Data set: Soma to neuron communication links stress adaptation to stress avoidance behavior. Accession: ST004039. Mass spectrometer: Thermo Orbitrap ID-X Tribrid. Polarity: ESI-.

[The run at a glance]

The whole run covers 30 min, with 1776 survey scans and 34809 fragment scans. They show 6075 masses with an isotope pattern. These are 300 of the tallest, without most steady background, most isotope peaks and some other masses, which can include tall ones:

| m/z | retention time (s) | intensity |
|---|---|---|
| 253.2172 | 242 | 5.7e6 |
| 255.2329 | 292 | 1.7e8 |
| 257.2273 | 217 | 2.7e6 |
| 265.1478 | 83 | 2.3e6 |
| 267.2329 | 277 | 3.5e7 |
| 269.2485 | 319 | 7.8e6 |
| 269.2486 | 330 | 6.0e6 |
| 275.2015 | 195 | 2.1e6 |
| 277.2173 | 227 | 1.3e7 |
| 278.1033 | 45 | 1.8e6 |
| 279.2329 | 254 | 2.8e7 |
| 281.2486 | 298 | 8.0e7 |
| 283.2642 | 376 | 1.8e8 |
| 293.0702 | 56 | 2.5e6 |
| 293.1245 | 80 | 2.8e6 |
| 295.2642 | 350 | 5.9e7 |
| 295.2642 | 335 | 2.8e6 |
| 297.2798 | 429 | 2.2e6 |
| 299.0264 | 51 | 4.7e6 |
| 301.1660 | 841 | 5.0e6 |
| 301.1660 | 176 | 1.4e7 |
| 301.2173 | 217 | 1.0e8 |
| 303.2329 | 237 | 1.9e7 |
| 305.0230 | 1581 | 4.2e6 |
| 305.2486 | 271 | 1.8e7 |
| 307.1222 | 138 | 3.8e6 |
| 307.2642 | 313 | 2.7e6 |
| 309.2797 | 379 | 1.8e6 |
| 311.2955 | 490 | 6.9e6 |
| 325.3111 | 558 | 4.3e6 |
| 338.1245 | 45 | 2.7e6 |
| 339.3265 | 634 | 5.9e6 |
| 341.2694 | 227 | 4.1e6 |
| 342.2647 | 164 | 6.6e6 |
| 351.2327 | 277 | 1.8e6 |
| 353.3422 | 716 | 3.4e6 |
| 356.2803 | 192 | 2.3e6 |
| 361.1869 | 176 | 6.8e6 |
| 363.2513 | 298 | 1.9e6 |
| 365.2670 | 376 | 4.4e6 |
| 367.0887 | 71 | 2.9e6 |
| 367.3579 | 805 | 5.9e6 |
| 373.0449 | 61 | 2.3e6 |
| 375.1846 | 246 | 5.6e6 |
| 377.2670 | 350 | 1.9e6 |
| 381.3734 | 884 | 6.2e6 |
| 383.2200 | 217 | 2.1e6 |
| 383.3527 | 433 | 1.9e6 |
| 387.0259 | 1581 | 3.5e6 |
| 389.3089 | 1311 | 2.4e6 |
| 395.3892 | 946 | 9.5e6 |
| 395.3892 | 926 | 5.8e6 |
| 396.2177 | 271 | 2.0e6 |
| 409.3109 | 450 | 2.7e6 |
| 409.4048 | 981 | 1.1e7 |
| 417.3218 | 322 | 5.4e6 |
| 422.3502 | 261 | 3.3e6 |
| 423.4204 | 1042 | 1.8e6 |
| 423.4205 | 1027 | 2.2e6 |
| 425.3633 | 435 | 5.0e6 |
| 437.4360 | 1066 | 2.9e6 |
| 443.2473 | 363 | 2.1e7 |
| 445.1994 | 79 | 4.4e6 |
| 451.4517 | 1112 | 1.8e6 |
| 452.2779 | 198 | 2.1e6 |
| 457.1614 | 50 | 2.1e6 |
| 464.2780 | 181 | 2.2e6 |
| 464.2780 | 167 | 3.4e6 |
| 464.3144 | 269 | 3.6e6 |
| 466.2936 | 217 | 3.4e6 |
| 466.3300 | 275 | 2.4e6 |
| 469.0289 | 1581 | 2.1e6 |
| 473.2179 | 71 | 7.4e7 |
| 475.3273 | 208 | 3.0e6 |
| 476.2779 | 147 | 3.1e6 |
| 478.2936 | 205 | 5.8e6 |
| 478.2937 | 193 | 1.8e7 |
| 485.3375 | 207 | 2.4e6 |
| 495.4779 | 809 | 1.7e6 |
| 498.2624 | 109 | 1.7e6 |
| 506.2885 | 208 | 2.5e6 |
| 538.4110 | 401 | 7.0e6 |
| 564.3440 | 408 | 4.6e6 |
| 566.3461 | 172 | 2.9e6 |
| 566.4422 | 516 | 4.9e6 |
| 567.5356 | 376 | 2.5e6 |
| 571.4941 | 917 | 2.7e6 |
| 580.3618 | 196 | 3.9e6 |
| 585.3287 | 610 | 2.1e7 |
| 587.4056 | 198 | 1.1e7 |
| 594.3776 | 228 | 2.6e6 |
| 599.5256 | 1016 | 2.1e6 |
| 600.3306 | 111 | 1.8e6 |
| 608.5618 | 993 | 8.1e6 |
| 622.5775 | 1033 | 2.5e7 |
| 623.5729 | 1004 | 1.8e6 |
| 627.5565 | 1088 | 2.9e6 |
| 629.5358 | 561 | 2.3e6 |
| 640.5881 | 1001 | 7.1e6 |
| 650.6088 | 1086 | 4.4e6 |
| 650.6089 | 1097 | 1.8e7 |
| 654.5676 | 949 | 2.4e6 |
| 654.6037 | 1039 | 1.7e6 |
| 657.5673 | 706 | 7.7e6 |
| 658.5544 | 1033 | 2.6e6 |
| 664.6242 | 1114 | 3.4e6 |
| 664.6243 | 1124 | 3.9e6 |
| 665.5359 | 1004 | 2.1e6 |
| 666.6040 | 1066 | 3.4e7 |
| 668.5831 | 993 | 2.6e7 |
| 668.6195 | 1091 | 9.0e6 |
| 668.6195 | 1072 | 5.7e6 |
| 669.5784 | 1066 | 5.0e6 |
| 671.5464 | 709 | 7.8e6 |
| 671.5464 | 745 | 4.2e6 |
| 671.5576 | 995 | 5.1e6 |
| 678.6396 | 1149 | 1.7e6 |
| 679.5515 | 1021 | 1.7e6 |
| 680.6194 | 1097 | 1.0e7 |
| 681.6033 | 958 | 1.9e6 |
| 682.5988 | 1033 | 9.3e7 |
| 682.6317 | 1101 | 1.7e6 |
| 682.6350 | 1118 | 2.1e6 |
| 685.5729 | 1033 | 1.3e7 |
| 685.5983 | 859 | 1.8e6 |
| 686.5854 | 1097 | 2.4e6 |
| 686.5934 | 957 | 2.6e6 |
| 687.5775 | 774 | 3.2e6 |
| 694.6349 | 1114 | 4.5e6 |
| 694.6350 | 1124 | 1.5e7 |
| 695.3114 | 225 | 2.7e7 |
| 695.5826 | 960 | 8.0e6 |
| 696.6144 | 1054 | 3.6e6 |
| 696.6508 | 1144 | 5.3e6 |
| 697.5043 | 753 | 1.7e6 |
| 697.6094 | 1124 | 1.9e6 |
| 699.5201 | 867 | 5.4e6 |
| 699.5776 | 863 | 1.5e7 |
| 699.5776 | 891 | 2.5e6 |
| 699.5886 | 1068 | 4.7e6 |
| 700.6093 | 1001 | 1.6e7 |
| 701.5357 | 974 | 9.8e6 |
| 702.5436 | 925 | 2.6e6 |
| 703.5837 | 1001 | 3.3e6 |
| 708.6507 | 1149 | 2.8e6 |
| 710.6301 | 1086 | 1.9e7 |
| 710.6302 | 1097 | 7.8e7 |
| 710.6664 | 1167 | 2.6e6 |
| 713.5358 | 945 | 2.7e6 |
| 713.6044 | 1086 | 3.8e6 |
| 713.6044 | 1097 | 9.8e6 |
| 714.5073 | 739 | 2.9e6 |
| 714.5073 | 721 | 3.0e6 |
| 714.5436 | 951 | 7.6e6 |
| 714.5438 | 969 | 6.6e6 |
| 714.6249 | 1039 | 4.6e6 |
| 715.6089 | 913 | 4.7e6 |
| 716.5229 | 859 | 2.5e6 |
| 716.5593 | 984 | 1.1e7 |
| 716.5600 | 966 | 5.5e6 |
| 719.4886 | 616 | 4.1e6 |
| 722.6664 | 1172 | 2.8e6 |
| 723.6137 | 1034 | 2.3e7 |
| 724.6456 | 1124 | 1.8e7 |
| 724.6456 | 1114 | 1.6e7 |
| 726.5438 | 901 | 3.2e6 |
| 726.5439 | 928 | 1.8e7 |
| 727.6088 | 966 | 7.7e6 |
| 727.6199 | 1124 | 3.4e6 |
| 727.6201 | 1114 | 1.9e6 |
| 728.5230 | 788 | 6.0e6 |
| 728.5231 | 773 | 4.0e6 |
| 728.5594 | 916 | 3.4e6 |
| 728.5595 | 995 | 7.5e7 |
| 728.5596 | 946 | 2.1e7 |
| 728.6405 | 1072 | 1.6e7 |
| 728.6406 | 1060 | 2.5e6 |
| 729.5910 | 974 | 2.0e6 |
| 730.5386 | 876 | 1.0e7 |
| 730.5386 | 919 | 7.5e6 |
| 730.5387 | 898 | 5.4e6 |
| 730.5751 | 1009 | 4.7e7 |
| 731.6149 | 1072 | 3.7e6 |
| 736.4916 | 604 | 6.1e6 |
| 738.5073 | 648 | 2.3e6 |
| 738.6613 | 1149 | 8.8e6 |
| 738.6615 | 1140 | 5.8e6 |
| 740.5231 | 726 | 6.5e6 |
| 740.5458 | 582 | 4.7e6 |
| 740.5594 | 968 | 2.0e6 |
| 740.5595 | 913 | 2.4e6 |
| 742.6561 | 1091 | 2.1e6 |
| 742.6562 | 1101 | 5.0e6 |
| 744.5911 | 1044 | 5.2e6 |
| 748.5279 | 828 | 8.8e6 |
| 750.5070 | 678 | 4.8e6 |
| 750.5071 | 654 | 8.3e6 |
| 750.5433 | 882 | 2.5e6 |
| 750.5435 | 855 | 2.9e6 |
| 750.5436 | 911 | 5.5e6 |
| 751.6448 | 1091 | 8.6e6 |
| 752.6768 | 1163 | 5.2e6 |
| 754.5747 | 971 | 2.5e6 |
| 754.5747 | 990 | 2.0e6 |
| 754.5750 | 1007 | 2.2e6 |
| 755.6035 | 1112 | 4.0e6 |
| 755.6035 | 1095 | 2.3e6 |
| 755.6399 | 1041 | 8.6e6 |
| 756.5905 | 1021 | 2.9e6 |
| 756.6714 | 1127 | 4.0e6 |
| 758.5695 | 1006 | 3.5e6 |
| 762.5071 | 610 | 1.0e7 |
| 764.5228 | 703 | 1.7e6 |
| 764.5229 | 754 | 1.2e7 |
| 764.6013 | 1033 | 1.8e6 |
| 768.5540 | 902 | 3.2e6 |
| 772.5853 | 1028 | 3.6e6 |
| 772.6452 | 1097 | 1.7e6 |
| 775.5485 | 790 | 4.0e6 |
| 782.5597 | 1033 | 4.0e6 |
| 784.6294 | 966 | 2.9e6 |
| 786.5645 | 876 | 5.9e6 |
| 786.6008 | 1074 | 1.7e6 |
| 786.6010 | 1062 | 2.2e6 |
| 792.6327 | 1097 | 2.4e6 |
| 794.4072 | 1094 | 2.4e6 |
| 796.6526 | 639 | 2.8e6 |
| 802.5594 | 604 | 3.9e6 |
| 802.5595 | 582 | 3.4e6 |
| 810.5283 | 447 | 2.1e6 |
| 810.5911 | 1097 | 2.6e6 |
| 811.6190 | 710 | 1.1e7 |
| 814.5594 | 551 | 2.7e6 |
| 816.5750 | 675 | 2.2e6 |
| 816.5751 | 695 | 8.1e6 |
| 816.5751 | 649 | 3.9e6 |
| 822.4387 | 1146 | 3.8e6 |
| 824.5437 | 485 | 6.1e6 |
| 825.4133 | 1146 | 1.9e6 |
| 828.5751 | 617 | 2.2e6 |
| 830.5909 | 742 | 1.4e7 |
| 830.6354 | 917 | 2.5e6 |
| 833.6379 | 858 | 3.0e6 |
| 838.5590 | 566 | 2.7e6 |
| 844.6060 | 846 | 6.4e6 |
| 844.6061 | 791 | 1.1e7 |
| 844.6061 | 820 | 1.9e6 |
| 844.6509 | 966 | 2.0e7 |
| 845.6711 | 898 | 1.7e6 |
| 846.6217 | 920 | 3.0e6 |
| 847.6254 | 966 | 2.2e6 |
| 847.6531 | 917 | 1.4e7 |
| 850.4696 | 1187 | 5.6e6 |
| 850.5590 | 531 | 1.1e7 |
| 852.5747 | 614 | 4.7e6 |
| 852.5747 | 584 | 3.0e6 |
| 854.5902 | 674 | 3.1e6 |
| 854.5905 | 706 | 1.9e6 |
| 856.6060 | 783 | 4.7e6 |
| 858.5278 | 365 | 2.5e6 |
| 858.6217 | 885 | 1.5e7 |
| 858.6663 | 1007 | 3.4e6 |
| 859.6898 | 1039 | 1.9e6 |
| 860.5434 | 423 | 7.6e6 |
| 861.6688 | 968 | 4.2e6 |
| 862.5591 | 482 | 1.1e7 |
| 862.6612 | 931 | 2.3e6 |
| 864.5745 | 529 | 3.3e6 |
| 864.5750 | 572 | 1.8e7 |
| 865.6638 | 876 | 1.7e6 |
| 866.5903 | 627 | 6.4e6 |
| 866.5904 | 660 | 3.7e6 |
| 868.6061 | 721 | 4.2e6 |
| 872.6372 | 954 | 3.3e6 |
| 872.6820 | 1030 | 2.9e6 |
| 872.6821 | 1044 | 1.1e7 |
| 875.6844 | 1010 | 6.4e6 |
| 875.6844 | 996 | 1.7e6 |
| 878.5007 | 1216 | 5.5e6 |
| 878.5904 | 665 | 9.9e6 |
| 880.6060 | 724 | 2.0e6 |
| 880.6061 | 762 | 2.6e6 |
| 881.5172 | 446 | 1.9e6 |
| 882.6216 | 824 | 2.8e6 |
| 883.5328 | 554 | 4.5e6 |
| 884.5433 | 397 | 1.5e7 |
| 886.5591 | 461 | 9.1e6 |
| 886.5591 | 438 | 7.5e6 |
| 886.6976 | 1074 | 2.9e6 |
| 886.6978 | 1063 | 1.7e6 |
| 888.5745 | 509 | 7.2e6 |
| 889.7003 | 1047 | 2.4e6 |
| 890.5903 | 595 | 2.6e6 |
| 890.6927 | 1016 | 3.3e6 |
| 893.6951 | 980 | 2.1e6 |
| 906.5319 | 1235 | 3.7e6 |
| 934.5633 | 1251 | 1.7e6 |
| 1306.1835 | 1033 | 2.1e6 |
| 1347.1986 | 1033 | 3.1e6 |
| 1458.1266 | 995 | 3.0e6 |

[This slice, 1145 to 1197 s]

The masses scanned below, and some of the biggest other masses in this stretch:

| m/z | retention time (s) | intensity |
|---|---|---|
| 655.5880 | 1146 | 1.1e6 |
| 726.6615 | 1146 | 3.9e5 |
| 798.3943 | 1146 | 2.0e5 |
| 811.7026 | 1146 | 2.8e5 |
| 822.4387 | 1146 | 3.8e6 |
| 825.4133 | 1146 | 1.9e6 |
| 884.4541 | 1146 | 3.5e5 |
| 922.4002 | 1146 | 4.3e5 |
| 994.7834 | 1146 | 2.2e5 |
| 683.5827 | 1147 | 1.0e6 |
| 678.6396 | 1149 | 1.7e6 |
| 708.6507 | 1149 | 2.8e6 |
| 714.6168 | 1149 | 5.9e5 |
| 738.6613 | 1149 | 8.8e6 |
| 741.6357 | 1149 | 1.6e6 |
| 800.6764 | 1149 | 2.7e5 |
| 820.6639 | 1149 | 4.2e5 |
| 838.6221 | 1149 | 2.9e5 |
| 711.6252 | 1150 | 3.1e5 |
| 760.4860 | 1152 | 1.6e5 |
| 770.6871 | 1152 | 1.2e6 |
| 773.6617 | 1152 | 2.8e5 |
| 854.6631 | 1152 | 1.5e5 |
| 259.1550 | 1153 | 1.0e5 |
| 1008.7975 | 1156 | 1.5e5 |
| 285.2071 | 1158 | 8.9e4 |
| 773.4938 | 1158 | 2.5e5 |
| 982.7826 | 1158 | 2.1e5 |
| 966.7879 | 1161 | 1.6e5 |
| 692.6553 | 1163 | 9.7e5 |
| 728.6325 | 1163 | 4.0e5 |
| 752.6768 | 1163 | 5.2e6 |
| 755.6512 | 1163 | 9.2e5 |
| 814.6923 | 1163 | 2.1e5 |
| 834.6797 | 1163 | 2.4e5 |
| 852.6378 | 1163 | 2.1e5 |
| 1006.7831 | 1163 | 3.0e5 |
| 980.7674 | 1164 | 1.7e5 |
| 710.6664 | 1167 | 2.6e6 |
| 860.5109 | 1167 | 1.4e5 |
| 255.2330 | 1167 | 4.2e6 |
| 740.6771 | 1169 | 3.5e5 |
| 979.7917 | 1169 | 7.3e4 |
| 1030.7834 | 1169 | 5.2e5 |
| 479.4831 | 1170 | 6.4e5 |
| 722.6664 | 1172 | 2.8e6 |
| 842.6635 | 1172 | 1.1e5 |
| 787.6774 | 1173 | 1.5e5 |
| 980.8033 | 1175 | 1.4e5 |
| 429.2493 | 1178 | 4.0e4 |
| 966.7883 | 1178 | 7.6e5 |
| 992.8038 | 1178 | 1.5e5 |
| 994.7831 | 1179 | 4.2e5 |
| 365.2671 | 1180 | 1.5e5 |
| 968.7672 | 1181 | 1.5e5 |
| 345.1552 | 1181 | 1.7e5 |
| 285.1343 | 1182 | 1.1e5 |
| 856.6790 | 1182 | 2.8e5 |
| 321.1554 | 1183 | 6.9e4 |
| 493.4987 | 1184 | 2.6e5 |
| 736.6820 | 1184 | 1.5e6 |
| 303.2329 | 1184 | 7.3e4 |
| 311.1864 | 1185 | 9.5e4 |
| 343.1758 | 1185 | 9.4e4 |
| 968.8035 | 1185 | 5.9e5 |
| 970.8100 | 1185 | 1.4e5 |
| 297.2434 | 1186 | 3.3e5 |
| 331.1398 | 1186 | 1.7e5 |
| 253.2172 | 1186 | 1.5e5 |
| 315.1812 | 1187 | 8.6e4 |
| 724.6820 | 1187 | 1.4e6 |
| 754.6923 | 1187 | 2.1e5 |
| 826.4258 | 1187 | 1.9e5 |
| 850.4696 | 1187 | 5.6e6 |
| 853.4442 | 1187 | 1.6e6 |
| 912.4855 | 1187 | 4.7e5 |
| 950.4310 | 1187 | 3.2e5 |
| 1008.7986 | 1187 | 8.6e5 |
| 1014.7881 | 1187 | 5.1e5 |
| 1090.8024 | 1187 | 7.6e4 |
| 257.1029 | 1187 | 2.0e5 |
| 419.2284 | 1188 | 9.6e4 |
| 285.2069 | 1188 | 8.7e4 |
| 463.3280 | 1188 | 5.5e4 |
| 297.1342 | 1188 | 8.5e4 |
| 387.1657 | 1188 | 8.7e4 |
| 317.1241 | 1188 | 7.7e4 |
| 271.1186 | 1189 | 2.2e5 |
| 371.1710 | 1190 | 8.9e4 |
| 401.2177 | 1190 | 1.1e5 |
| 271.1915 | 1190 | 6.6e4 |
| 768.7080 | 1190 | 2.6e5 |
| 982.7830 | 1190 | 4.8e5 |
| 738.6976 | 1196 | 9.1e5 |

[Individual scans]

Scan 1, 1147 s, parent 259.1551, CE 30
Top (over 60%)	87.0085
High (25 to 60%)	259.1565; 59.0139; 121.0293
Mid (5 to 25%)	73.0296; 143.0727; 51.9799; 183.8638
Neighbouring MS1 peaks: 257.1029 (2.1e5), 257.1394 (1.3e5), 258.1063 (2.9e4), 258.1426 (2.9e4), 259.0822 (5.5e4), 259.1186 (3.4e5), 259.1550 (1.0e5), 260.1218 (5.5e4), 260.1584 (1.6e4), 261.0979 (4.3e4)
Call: Composition C13H23O5-; not identified further.
Peak assignments: m/z 59.0139 C2H3O2- | m/z 73.0296 C3H5O2- (loss of C10H18O3) | m/z 87.0085 C3H3O3- (loss of C10H20O2) | m/z 121.0293 C7H5O2- | m/z 259.1565 C13H23O5- precursor

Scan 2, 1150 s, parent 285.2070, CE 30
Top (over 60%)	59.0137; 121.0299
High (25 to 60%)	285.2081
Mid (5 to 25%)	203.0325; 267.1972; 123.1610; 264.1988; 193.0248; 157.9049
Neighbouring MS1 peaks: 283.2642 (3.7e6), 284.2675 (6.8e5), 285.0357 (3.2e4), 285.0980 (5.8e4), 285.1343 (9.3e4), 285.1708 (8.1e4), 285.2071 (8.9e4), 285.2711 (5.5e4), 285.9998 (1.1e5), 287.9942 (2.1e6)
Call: Composition C16H29O4-; not identified further.
Peak assignments: m/z 59.0137 C2H3O2- | m/z 121.0299 C7H5O2- | m/z 267.1972 C16H27O3- (loss of H2O) | m/z 285.2081 C16H29O4- precursor

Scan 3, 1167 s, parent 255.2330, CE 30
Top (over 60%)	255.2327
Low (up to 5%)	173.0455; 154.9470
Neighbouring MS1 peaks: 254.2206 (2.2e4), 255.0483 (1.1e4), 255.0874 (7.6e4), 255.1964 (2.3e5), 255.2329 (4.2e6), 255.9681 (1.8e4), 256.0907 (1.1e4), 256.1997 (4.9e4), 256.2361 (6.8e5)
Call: Best ion formula, uncertain: C16H31O2-. Possibly formed in the source.

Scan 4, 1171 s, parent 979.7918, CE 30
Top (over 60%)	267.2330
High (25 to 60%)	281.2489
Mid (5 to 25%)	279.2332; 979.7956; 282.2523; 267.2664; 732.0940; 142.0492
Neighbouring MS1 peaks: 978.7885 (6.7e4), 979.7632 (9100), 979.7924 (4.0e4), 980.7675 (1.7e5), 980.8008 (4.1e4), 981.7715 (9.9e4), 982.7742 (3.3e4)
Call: Tentatively CCCCCCCCC=CCCCCCCCC(=O)NCCOP(=O)(O)OCC(COC=CCCCCCCCCCCCCC(C)C)OC(=O)CCCCCCCC=CCCCCCCCC or a related isomer (C58H110NO8P, [M-H]-). Class: Glycerophospholipids. The selected precursor is its M+1 isotope peak.

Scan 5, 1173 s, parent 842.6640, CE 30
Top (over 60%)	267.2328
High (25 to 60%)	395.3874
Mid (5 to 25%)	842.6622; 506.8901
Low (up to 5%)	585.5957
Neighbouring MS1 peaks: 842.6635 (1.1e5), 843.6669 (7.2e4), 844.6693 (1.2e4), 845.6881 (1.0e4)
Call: Tentatively the lipid PE 43:1 (C48H94NO8P, [M-H]-).
Peak assignments: m/z 267.2328 C17H31O2- | m/z 842.6622 C48H93NO8P- precursor

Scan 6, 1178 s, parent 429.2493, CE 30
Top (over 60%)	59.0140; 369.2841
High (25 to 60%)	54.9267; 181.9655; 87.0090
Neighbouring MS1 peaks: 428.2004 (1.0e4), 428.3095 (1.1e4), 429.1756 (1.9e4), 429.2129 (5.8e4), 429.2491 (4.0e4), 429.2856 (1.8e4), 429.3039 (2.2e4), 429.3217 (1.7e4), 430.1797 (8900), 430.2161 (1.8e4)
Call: Best ion formula, uncertain: C22H37O8-. Another ion of the same compound would help confirm this. Much of the strong signal is not assigned to this ion. The spectrum may be mixed.

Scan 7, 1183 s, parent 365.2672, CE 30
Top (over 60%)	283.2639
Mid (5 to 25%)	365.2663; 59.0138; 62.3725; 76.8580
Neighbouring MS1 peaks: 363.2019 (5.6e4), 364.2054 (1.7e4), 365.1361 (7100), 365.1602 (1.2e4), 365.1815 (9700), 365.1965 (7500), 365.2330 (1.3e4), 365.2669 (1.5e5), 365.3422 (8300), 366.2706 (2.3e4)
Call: Best ion formula, uncertain: C20H38NaO4-. Another ion of the same compound would help confirm this.
Peak assignments: m/z 59.0138 C2H3O2- | m/z 283.2639 C18H35O2- (loss of C2H3NaO2) | m/z 365.2663 C20H38NaO4- precursor

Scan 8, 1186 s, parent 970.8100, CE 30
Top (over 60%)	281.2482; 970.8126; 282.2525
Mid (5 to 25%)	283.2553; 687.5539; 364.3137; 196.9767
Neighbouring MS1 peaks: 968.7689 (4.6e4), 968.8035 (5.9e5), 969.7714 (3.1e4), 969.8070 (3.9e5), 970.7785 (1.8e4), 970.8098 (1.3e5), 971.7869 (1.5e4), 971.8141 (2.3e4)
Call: Best ion formula, uncertain: C57H111NO8P-. The selected precursor is its M+2 isotope peak.

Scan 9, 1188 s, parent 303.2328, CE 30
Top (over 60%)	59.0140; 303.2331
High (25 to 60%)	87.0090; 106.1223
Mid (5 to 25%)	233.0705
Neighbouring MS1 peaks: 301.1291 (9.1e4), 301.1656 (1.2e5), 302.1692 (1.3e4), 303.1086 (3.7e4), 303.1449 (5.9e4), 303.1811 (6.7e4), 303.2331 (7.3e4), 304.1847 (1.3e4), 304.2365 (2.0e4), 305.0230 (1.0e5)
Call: Composition C20H31O2-; not identified further. A better scan would help confirm this. The spectrum may be mixed.
Peak assignments: m/z 59.0140 C2H3O2- | m/z 303.2331 C20H31O2- precursor

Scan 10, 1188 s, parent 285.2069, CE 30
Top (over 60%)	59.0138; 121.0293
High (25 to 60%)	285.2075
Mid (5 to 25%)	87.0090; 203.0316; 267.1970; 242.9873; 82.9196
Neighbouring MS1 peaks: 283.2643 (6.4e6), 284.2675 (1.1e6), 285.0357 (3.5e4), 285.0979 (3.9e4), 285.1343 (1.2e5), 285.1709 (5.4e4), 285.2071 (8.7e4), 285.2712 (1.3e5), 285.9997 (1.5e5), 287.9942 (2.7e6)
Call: Composition C16H29O4-; not identified further.
Peak assignments: m/z 59.0138 C2H3O2- | m/z 87.0090 C3H3O3- (loss of C13H26O) | m/z 121.0293 C7H5O2- | m/z 267.1970 C16H27O3- (loss of H2O) | m/z 285.2075 C16H29O4- precursor

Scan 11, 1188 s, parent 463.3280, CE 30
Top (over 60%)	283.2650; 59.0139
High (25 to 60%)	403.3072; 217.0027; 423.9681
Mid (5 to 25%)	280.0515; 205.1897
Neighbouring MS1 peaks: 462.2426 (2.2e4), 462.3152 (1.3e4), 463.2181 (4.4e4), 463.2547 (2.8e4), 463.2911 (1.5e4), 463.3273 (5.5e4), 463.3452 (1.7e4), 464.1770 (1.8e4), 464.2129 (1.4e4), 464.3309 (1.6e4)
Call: Best ion formula, uncertain: C24H47O8-. Another ion of the same compound would help confirm this. The spectrum may be mixed.
Peak assignments: m/z 59.0139 C2H3O2- | m/z 283.2650 C18H35O2- (loss of C6H12O6) | m/z 403.3072 C22H43O6- (loss of C2H4O2)

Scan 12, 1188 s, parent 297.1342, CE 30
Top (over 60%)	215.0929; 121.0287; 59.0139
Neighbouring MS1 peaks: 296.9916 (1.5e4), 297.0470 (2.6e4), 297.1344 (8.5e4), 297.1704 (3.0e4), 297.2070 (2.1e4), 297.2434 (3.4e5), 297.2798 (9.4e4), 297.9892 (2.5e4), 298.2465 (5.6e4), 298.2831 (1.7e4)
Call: Composition C15H21O6-; not identified further.
Peak assignments: m/z 59.0139 C2H3O2- | m/z 121.0287 C7H5O2- (loss of C8H16O4) | m/z 215.0929 C10H15O5- (loss of C5H6O)

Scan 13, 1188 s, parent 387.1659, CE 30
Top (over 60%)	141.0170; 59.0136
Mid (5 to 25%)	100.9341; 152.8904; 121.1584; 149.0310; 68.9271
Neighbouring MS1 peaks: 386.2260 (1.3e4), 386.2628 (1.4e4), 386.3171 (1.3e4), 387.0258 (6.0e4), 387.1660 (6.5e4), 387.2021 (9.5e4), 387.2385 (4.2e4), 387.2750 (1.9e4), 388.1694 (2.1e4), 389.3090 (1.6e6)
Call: Best ion formula, uncertain: C18H27O9-. A better scan would help confirm this. Much of the strong signal is not assigned to this ion. The spectrum may be mixed.

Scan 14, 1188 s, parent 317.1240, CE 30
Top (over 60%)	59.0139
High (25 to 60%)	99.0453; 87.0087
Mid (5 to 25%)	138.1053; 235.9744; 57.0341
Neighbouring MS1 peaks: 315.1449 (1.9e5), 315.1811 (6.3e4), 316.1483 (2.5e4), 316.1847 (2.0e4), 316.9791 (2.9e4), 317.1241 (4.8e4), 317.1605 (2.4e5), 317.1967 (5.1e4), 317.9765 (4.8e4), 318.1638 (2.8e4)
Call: Composition C14H21O8-; not identified further. A better scan would help confirm this. The spectrum may be mixed.
Peak assignments: m/z 57.0341 C3H5O- | m/z 59.0139 C2H3O2- | m/z 87.0087 C3H3O3- | m/z 99.0453 C5H7O2-

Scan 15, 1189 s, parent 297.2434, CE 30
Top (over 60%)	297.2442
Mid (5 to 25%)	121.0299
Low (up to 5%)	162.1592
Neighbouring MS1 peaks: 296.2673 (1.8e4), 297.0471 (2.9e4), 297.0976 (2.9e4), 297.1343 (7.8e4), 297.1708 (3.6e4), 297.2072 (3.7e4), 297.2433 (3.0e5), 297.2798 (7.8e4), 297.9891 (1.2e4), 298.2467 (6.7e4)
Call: Composition C18H33O3-; not identified further. A better scan would help confirm this. The spectrum may be mixed.

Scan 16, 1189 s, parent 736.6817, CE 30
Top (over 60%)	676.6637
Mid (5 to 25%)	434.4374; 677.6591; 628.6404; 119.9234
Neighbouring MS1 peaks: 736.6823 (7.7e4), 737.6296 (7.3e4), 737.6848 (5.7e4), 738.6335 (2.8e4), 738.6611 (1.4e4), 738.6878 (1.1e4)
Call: Composition C46H90NO5-; not identified further.

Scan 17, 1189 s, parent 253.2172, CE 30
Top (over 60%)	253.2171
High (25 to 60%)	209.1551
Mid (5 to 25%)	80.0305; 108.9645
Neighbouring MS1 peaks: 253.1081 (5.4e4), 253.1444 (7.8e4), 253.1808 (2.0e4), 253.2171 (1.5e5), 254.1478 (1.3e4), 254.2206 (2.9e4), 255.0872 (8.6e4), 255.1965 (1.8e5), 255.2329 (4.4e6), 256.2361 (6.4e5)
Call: Likely formula C16H30O2 ([M-H]-, ion C16H29O2-).
Peak assignments: m/z 209.1551 C13H21O2- (loss of C3H8) | m/z 253.2171 C16H29O2- precursor

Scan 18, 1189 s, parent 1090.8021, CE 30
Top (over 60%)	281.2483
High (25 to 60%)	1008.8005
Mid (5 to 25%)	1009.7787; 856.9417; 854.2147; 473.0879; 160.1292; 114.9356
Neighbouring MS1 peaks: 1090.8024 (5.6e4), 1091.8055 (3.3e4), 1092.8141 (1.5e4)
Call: Best ion formula, uncertain: C63H113NO11P-. Another ion of the same compound would help confirm this.
Peak assignments: m/z 281.2483 C18H33O2- | m/z 1008.8005 C59H111NO9P- (loss of C4H2O2)

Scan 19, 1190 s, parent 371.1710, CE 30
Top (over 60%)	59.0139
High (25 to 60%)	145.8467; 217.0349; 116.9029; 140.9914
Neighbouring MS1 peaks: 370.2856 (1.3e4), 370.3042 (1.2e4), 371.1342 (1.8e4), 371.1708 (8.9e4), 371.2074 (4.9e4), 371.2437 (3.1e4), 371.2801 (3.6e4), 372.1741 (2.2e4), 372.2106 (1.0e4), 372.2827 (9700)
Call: Composition C18H27O8-; not identified further. A better scan would help confirm this. The spectrum may be mixed.
Peak assignments: m/z 59.0139 C2H3O2- | m/z 217.0349 C8H9O7- (loss of C10H18O)

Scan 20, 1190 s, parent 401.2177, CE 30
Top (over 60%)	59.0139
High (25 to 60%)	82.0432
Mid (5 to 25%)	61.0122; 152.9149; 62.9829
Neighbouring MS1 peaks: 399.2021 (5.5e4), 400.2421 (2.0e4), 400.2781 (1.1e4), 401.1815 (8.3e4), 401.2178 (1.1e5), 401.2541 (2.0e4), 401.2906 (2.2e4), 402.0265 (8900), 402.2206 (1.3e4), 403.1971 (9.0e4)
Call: Best ion formula, uncertain: C20H33O8-. The spectrum may be mixed.
Peak assignments: m/z 59.0139 C2H3O2-

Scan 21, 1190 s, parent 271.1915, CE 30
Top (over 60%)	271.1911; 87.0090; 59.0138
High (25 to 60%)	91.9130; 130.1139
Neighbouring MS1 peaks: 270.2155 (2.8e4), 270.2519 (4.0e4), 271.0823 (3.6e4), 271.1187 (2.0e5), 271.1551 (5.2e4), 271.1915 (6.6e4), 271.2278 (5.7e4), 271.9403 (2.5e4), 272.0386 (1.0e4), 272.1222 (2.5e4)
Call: Best ion formula, uncertain: C15H27O4-. The spectrum may be mixed.
Peak assignments: m/z 59.0138 C2H3O2- | m/z 87.0090 C3H3O3- (loss of C12H24O) | m/z 271.1911 C15H27O4- precursor

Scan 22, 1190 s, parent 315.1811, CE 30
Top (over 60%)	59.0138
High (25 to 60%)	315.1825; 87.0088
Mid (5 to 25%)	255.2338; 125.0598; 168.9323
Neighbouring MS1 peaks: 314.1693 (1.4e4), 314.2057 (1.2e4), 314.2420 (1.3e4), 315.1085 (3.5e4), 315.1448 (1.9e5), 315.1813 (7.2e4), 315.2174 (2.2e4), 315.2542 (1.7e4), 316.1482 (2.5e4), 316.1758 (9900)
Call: Best ion formula, uncertain: C16H27O6-. The spectrum may be mixed.
Peak assignments: m/z 59.0138 C2H3O2- | m/z 87.0088 C3H3O3- | m/z 315.1825 C16H27O6- precursor

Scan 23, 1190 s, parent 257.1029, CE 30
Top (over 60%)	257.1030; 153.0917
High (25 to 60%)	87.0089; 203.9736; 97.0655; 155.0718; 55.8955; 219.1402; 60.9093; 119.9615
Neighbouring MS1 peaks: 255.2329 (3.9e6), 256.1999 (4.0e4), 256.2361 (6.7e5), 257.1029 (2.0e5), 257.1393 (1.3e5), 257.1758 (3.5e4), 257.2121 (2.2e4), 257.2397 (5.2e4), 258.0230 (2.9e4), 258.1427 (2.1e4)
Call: Best ion formula, uncertain: C12H17O6-. The spectrum may be mixed.
Peak assignments: m/z 87.0089 C3H3O3- (loss of C9H14O3) | m/z 97.0655 C6H9O- (loss of C6H8O5) | m/z 153.0917 C9H13O2- (loss of C3H4O4) | m/z 155.0718 C8H11O3- (loss of C4H6O3) | m/z 257.1030 C12H17O6- precursor

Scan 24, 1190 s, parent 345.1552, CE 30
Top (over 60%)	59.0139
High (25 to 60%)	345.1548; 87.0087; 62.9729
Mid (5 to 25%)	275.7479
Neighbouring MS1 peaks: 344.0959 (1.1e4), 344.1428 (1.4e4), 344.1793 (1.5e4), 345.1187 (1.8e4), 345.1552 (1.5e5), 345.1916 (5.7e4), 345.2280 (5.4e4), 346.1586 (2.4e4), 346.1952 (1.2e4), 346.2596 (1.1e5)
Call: Best ion formula, uncertain: C16H25O8-.
Peak assignments: m/z 59.0139 C2H3O2- | m/z 87.0087 C3H3O3- | m/z 345.1548 C16H25O8- precursor

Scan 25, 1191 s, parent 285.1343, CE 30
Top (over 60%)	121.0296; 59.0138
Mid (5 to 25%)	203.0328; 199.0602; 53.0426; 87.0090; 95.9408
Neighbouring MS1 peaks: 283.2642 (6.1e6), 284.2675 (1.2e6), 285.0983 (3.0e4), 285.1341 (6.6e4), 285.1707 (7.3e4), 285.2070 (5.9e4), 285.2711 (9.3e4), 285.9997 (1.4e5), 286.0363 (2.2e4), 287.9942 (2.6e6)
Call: Best ion formula, uncertain: C14H21O6-. The spectrum may be mixed.
Peak assignments: m/z 59.0138 C2H3O2- | m/z 87.0090 C3H3O3- (loss of C11H18O3) | m/z 121.0296 C7H5O2- (loss of C7H16O4) | m/z 199.0602 C9H11O5- (loss of C5H10O)

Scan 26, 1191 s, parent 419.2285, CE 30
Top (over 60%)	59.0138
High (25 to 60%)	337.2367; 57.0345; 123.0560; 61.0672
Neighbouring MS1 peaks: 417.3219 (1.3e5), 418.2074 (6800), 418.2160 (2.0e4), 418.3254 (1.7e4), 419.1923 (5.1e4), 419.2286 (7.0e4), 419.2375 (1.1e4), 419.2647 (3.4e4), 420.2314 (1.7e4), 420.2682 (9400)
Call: Composition C20H35O9-; not identified further. A better scan would help confirm this. The spectrum may be mixed.
Peak assignments: m/z 57.0345 C3H5O- | m/z 59.0138 C2H3O2-

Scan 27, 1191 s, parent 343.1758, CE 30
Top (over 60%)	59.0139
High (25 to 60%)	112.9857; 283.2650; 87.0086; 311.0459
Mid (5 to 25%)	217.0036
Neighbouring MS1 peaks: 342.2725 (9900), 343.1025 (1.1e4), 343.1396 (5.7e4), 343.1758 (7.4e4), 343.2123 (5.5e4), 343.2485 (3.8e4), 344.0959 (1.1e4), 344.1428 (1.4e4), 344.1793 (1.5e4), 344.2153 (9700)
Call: Best ion formula, uncertain: C17H27O7-. A better scan would help confirm this. The spectrum may be mixed.
Peak assignments: m/z 59.0139 C2H3O2- | m/z 87.0086 C3H3O3-

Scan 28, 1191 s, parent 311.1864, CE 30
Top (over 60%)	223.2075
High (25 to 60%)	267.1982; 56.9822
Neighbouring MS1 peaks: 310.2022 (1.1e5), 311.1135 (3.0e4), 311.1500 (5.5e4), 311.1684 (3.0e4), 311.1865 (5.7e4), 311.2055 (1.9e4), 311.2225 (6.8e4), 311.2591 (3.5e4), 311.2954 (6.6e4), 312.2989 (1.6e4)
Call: Best ion formula, uncertain: C17H27O5-. The spectrum may be mixed.
Peak assignments: m/z 223.2075 C15H27O- (loss of C2O4)

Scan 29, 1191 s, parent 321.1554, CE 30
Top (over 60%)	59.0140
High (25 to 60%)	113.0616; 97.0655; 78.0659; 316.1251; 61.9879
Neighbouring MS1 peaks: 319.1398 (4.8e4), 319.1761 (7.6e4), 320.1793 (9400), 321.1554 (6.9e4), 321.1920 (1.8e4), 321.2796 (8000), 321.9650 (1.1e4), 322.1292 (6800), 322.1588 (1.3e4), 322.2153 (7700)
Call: Composition C14H25O8-; not identified further. A better scan would help confirm this.
Peak assignments: m/z 59.0140 C2H3O2- | m/z 97.0655 C6H9O- | m/z 113.0616 C6H9O2-

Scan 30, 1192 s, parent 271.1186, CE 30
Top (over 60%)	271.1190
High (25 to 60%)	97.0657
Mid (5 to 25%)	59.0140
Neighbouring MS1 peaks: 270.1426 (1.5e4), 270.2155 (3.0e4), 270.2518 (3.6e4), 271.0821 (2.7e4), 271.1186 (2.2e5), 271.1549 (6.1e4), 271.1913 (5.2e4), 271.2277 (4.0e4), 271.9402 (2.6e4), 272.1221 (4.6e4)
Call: Composition C13H19O6-; not identified further. Another ion of the same compound would help confirm this.
Peak assignments: m/z 59.0140 C2H3O2- | m/z 97.0657 C6H9O- (loss of C7H10O5) | m/z 271.1190 C13H19O6- precursor

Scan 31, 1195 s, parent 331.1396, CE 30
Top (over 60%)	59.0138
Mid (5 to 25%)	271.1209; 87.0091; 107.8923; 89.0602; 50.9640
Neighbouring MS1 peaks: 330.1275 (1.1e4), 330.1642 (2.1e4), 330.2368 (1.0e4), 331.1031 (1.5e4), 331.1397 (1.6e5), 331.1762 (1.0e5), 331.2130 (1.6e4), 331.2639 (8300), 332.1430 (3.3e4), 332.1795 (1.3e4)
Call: Composition C15H23O8-; not identified further.
Peak assignments: m/z 59.0138 C2H3O2- | m/z 87.0091 C3H3O3- | m/z 89.0602 C4H9O2-

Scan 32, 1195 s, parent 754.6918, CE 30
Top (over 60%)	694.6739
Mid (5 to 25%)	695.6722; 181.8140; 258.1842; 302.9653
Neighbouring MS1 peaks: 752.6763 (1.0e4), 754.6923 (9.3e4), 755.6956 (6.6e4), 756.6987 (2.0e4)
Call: Composition C46H92NO6-; not identified further.
Peak assignments: m/z 694.6739 C44H88NO4- (loss of C2H4O2)

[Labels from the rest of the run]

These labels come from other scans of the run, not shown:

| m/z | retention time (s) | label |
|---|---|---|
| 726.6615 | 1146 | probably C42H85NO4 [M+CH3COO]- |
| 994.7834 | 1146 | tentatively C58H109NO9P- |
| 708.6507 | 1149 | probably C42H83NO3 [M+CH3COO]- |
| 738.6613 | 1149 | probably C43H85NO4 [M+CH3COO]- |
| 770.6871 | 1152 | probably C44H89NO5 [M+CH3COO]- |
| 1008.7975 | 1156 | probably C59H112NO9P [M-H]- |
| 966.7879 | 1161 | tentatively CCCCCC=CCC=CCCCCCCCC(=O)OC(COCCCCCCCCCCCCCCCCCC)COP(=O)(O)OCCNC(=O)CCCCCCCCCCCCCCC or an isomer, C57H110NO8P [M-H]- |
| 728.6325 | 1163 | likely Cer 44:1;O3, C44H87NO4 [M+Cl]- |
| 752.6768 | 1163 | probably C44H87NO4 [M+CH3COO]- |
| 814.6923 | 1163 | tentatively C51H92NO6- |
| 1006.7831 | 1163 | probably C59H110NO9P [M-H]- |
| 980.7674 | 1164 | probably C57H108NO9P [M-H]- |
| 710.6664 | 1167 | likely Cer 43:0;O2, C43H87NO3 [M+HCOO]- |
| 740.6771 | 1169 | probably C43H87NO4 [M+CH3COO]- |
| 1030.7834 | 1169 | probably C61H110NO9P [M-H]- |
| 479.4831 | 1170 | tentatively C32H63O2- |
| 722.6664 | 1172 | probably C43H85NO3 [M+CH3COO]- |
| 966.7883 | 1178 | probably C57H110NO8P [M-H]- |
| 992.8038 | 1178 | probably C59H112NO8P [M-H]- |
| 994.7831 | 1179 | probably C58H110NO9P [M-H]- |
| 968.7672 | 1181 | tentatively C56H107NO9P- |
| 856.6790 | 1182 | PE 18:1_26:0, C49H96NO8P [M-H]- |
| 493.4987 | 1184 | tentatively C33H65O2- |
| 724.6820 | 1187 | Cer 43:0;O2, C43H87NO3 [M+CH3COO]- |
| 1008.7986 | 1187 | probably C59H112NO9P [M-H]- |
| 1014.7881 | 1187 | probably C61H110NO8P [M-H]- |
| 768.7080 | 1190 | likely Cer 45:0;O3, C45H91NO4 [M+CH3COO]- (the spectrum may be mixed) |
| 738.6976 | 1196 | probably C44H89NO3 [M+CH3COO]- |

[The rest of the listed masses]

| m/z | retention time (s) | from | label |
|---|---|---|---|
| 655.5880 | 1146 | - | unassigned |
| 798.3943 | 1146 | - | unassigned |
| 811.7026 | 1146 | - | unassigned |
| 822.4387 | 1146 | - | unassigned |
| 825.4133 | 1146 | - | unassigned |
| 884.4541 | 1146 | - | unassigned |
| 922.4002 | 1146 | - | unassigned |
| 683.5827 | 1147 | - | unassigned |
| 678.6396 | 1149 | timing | probably [M-H]- of the molecule that gives 738.6613 (C43H85NO4) |
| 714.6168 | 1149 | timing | probably [M+Cl]- of the molecule that gives 738.6613 (C43H85NO4) |
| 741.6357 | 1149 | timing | probably [M+NO3]- of the molecule that gives 738.6613 (C43H85NO4) |
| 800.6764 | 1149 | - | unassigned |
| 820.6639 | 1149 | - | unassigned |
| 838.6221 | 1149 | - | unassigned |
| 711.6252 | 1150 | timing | probably [M+NO3]- of the molecule that gives 708.6507 (C42H83NO3) |
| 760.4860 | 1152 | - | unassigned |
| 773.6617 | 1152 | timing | probably [M+NO3]- of the molecule that gives 770.6871 (C44H89NO5) |
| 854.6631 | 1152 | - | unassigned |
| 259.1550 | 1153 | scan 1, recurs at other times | C13H23O5- (perhaps background, or a peak's tail) |
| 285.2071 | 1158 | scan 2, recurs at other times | C16H29O4- (perhaps background, or a peak's tail) |
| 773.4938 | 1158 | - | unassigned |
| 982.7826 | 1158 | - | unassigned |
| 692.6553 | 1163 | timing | probably [M-H]- of the molecule that gives 728.6325 (likely Cer 44:1;O3) |
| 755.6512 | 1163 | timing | probably [M+NO3]- of the molecule that gives 728.6325 (likely Cer 44:1;O3) |
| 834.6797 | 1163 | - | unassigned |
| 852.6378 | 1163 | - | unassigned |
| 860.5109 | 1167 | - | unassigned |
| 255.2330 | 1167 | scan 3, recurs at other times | tentatively C16H31O2- (perhaps background, or a peak's tail) |
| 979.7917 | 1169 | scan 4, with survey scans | probably an isotope peak of 978.7884 |
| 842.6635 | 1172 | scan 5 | tentatively PE 43:1, C48H94NO8P [M-H]- |
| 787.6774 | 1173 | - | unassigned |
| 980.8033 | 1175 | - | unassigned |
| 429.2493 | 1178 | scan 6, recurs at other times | tentatively C22H37O8- (the spectrum may be mixed) (perhaps background, or a peak's tail) |
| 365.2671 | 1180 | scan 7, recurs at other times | tentatively C20H38NaO4- (perhaps background, or a peak's tail) |
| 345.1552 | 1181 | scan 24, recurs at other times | tentatively C16H25O8- (perhaps background, or a peak's tail) |
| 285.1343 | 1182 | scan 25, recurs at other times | tentatively C14H21O6- (the spectrum may be mixed) (perhaps background, or a peak's tail) |
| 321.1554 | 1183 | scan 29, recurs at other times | probably C14H25O8- (perhaps background, or a peak's tail) |
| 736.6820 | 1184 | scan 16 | probably C46H90NO5- |
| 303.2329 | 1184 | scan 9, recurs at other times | probably C20H31O2- (the spectrum may be mixed) (perhaps background, or a peak's tail) |
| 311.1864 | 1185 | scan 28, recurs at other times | tentatively C17H27O5- (the spectrum may be mixed) (perhaps background, or a peak's tail) |
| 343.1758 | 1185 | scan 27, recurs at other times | tentatively C17H27O7- (the spectrum may be mixed) (perhaps background, or a peak's tail) |
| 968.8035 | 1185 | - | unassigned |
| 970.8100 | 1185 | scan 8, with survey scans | probably an isotope peak of 968.8035 |
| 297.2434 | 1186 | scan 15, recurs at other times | probably C18H33O3- (the spectrum may be mixed) (perhaps background, or a peak's tail) |
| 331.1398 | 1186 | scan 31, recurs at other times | C15H23O8- (perhaps background, or a peak's tail) |
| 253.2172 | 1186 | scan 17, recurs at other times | probably C16H30O2 [M-H]- (perhaps background, or a peak's tail) |
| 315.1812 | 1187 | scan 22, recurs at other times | tentatively C16H27O6- (the spectrum may be mixed) (perhaps background, or a peak's tail) |
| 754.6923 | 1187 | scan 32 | C46H92NO6- |
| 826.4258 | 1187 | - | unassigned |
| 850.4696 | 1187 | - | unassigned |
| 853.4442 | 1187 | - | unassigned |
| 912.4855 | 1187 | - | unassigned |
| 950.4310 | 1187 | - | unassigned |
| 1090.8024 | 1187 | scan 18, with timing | tentatively C63H113NO11P-, though it may just be [M-H+CH3COONa]- of the molecule that gives 1008.7986 (C59H112NO9P) |
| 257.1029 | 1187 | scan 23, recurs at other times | tentatively C12H17O6- (the spectrum may be mixed) (perhaps background, or a peak's tail) |
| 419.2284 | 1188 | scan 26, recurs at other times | probably C20H35O9- (the spectrum may be mixed) (perhaps background, or a peak's tail) |
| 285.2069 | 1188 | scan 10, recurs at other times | C16H29O4- (perhaps background, or a peak's tail) |
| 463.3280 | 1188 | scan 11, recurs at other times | tentatively C24H47O8- (the spectrum may be mixed) (perhaps background, or a peak's tail) |
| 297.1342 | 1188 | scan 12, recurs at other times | C15H21O6- (perhaps background, or a peak's tail) |
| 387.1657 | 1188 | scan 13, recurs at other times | tentatively C18H27O9- (the spectrum may be mixed) (perhaps background, or a peak's tail) |
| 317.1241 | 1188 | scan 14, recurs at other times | probably C14H21O8- (the spectrum may be mixed) (perhaps background, or a peak's tail) |
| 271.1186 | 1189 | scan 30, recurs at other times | probably C13H19O6- (perhaps background, or a peak's tail) |
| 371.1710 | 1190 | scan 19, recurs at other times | probably C18H27O8- (the spectrum may be mixed) (perhaps background, or a peak's tail) |
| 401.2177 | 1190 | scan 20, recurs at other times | tentatively C20H33O8- (the spectrum may be mixed) (perhaps background, or a peak's tail) |
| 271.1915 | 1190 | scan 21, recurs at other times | tentatively C15H27O4- (the spectrum may be mixed) (perhaps background, or a peak's tail) |
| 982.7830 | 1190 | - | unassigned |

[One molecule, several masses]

- At 1149 s, 4 masses probably come from one molecule, C43H85NO4: 738.6613 [M+CH3COO]-, 678.6396 [M-H]-, 714.6168 [M+Cl]- and 741.6357 [M+NO3]-.
- At 1149 s, 2 masses probably come from one molecule, C42H83NO3: 708.6507 [M+CH3COO]- and 711.6252 [M+NO3]-.
- At 1152 s, 2 masses probably come from one molecule, C44H89NO5: 770.6871 [M+CH3COO]- and 773.6617 [M+NO3]-.
- At 1163 s, 3 masses probably come from one molecule, likely Cer 44:1;O3 (C44H87NO4): 728.6325 [M+Cl]-, 692.6553 [M-H]- and 755.6512 [M+NO3]-.